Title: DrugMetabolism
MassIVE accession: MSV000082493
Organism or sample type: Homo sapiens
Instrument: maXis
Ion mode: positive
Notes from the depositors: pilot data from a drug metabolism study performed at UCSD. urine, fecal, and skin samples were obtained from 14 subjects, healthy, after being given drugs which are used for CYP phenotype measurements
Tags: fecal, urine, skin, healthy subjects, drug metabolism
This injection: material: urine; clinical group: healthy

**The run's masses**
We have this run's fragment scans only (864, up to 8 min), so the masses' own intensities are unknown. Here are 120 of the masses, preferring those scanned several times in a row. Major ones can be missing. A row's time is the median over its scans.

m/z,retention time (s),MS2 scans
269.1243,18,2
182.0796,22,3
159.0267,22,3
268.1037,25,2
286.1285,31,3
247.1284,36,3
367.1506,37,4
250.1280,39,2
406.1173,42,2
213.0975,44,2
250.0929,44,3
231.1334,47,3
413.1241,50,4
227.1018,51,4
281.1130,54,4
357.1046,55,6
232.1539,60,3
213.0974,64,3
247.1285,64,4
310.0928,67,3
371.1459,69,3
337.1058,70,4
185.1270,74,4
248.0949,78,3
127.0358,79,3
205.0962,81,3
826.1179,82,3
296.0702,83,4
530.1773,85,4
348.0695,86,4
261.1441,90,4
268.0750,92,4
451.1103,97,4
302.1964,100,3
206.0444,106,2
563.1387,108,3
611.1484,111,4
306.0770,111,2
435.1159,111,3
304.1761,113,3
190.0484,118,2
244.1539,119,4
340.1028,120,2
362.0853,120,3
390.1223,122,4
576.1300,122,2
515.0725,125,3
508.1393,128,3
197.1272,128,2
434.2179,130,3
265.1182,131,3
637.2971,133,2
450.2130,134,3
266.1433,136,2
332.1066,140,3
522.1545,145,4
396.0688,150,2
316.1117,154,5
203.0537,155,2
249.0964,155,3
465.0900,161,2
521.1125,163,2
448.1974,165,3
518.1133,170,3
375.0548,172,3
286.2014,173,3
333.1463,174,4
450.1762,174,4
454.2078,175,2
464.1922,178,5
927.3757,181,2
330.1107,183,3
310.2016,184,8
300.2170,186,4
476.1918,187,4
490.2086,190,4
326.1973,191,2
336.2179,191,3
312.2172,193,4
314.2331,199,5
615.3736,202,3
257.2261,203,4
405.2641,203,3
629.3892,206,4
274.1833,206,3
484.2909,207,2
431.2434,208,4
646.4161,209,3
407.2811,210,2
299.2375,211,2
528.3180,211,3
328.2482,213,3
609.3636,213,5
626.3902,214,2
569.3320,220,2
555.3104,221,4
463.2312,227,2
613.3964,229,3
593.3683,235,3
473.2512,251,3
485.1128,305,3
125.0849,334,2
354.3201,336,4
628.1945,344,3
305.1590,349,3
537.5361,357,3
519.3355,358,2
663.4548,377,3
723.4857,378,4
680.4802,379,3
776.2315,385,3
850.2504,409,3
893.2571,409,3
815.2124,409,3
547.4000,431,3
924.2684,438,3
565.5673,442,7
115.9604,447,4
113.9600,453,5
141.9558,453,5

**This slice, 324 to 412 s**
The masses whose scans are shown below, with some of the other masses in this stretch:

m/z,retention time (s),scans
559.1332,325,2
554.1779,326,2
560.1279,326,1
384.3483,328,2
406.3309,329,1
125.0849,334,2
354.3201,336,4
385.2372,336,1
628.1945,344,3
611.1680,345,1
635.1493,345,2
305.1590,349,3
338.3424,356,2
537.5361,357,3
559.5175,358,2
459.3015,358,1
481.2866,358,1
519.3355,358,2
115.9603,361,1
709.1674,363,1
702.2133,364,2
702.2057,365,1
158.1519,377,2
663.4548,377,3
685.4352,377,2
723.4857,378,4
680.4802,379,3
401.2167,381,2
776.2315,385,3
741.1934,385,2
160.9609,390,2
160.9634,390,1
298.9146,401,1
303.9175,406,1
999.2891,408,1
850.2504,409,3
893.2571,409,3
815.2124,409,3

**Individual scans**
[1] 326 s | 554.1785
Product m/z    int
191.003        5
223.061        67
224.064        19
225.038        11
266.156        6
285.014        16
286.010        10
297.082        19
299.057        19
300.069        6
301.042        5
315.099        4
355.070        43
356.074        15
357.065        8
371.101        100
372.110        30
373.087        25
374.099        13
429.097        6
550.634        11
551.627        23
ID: Likely siloxane background ion. A better scan would help confirm this. Confidence 0.93.

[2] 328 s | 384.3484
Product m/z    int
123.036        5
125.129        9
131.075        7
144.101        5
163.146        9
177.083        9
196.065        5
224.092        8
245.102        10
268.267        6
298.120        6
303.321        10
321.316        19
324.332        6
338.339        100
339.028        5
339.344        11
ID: Tentative composition C23H46NO3+. Confidence 0.84.
Peaks:
144.101: C7H14NO2+
321.316: C22H41O+ loss of CH5NO2
338.339: C22H44NO+ loss of CH2O2

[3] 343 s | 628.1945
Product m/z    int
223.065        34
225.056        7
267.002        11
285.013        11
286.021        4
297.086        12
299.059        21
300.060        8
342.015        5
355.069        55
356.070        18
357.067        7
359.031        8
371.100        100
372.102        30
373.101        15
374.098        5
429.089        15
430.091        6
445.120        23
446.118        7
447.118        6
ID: Likely siloxane background ion. Confidence 0.95.

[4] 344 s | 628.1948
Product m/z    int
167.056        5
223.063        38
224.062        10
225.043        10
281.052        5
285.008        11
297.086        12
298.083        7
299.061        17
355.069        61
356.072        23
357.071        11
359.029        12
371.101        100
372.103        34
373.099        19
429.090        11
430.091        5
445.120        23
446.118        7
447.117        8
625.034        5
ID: Likely siloxane background ion. Confidence 0.95.

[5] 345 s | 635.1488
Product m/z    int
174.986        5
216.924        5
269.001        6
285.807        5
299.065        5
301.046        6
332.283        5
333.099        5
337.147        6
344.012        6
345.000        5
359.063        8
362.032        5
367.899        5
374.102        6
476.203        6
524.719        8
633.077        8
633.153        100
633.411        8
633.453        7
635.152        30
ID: Tentative composition C27H30NaO16+. The selected precursor is its M+2 isotope peak.

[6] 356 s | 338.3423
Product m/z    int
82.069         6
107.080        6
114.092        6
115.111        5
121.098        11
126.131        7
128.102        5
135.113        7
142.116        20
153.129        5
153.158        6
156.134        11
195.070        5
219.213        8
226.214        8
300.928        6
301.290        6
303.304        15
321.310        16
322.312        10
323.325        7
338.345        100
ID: Tentative composition C22H44NO+.

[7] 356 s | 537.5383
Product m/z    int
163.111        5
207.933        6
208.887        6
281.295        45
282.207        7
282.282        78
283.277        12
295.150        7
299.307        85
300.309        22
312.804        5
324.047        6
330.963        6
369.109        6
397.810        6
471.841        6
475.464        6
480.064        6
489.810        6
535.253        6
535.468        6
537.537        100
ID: Ion formula C34H69N2O2+; adduct and structure open. A better scan would help confirm this.

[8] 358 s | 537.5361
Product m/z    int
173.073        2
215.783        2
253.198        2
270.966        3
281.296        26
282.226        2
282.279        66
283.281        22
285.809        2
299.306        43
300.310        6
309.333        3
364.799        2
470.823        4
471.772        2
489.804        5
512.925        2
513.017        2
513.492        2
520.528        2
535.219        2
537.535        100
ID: [M+H]+ of C34H68N2O2; a weak lead is N-[2-(hexadecanoylamino)ethyl]hexadecanamide, CCCCCCCCCCCCCCCC(=O)NCCNC(=O)CCCCCCCCCCCCCCC or something close to it. A better scan would help confirm this. Confidence 0.63.
Peaks:
282.279: C18H36NO+
299.306: C18H39N2O+
537.535: C34H69N2O2+ precursor

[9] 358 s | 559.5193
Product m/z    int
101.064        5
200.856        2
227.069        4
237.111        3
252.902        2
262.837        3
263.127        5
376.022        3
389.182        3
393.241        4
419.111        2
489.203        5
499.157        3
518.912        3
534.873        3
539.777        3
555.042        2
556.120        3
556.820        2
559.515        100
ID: Elutes with scan 8, and together they fit one molecule, C34H68N2O2, as [M+H]+ there and [M+Na]+ here. The ion is then C34H68N2NaO2+.

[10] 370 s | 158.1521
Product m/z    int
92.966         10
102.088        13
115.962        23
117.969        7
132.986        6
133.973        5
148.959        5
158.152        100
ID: Likely inorganic or metal-containing ion. A better scan would help confirm this. Confidence 0.67.

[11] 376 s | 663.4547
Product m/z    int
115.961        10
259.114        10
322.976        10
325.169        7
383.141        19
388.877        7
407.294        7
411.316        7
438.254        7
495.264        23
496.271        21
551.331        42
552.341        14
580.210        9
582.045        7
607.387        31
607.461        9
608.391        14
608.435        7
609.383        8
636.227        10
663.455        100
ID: Ion formula C42H64O4P+; adduct and structure open.

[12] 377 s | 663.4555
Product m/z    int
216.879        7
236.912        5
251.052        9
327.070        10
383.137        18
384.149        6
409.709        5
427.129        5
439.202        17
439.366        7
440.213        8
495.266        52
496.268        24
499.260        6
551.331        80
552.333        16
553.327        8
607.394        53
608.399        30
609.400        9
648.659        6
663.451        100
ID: Ion formula C42H64O4P+; adduct and structure open. A better scan would help confirm this.

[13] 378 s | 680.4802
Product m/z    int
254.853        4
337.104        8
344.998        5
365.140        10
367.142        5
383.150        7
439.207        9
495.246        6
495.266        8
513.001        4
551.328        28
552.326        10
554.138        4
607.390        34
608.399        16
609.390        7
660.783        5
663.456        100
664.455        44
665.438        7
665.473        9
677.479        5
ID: [M+NH4]+ of C42H63O4P; best candidate, uncertain: Tris(2,4-di-tert-butylphenyl)phosphate, CC(C)(C)c1ccc(OP(=O)(Oc2ccc(C(C)(C)C)cc2C(C)(C)C)Oc2ccc(C(C)(C)C)cc2C(C)(C)C)c(C(C)(C)C)c1. Confidence 0.61.
Peaks:
367.142: C22H24O3P+
495.266: C30H40O4P+ loss of C12H27N
551.328: C34H48O4P+ loss of C8H19N
607.390: C38H56O4P+ loss of C4H11N
608.399: C38H57O4P+•
663.456: C42H64O4P+ loss of NH3
664.455: C42H65O4P+•
Candidates for C42H63O4P [M+NH4]+, with the chance of each:
Tris(2,4-di-tert-butylphenyl)phosphate, CC(C)(C)c1ccc(OP(=O)(Oc2ccc(C(C)(C)C)cc2C(C)(C)C)Oc2ccc(C(C)(C)C)cc2C(C)(C)C)c(C(C)(C)C)c1 61%
something else 39%

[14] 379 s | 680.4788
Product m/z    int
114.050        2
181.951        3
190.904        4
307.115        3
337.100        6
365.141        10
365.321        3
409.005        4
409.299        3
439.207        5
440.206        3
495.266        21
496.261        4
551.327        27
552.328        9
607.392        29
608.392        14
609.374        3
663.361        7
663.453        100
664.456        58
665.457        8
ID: [M+NH4]+ of C42H63O4P; best candidate, uncertain: Tris(2,4-di-tert-butylphenyl)phosphate, CC(C)(C)c1ccc(OP(=O)(Oc2ccc(C(C)(C)C)cc2C(C)(C)C)Oc2ccc(C(C)(C)C)cc2C(C)(C)C)c(C(C)(C)C)c1. Confidence 0.62.
Peaks:
495.266: C30H40O4P+ loss of C12H27N
551.327: C34H48O4P+ loss of C8H19N
607.392: C38H56O4P+ loss of C4H11N
663.453: C42H64O4P+ loss of NH3
664.456: C42H65O4P+•
Candidates for C42H63O4P [M+NH4]+, with the chance of each:
Tris(2,4-di-tert-butylphenyl)phosphate, CC(C)(C)c1ccc(OP(=O)(Oc2ccc(C(C)(C)C)cc2C(C)(C)C)Oc2ccc(C(C)(C)C)cc2C(C)(C)C)c(C(C)(C)C)c1 62%
something else 38%

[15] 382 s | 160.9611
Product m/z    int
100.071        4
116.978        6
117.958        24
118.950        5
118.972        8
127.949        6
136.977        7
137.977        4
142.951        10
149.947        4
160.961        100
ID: Mass differences fit H2O to 142.951, C2H2O to 118.950.

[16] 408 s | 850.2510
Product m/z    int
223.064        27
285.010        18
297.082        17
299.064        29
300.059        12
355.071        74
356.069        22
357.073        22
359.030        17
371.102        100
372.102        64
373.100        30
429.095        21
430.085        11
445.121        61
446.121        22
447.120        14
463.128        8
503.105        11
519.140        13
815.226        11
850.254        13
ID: Likely siloxane background ion. A better scan would help confirm this. Confidence 0.93.

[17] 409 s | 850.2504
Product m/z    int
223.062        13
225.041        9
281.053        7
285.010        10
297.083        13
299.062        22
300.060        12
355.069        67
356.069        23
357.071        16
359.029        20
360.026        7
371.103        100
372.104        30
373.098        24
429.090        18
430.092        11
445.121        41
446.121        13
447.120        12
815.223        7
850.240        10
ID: Likely siloxane background ion. Confidence 0.95.

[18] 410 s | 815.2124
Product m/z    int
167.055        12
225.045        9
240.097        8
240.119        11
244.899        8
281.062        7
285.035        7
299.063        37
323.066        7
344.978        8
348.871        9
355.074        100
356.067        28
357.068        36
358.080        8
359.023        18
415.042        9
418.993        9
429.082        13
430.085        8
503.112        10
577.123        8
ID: Likely siloxane background ion. A better scan would help confirm this. Confidence 0.93.

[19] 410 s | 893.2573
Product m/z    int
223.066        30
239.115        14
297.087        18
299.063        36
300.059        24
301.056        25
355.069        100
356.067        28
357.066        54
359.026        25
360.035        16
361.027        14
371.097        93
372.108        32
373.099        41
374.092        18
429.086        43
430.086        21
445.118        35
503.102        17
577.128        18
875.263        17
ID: Likely siloxane background ion. A better scan would help confirm this. Confidence 0.93.

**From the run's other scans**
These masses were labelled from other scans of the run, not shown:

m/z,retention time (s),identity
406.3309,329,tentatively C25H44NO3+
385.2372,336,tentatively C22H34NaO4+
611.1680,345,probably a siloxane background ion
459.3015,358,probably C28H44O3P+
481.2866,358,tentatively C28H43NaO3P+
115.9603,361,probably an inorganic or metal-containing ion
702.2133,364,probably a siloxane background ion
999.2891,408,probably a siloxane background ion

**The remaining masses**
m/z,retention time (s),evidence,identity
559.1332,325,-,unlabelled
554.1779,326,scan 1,probably a siloxane background ion
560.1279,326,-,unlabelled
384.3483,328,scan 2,tentatively C23H46NO3+
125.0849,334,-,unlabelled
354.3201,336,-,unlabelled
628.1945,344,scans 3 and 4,probably a siloxane background ion
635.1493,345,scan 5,perhaps an isotope peak of C27H30NaO16+
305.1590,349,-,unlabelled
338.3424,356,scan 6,tentatively C22H44NO+
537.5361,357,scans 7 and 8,"tentatively N-[2-(hexadecanoylamino)ethyl]hexadecanamide or an isomer, C34H68N2O2 [M+H]+, usually a lab contaminant"
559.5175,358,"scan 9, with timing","probably [M+Na]+ of the molecule that gives 537.5361 (tentatively N-[2-(hexadecanoylamino)ethyl]hexadecanamide or an isomer), usually a lab contaminant"
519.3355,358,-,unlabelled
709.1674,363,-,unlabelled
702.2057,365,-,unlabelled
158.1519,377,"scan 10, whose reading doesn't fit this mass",unlabelled
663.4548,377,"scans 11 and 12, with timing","probably [M+H]+ of the molecule that gives 680.4802 (tentatively Tris(2,4-di-tert-butylphenyl)phosphate), usually a lab contaminant"
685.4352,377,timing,"probably [M+Na]+ of the molecule that gives 680.4802 (tentatively Tris(2,4-di-tert-butylphenyl)phosphate), usually a lab contaminant"
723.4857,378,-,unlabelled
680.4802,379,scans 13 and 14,"tentatively Tris(2,4-di-tert-butylphenyl)phosphate, C42H63O4P [M+NH4]+, usually a lab contaminant"
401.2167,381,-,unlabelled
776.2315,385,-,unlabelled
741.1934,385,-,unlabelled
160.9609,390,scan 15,unlabelled
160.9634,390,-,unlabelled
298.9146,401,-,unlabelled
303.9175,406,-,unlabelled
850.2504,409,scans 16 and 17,probably a siloxane background ion
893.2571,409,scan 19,probably a siloxane background ion
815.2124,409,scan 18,probably a siloxane background ion

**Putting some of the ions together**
- At 357 s, 2 masses probably come from one molecule, tentatively N-[2-(hexadecanoylamino)ethyl]hexadecanamide or an isomer (C34H68N2O2), usually a lab contaminant: 537.5361 [M+H]+ and 559.5175 [M+Na]+.
- At 379 s, 3 masses probably come from one molecule, tentatively Tris(2,4-di-tert-butylphenyl)phosphate (C42H63O4P), usually a lab contaminant: 680.4802 [M+NH4]+, 663.4548 [M+H]+ and 685.4352 [M+Na]+.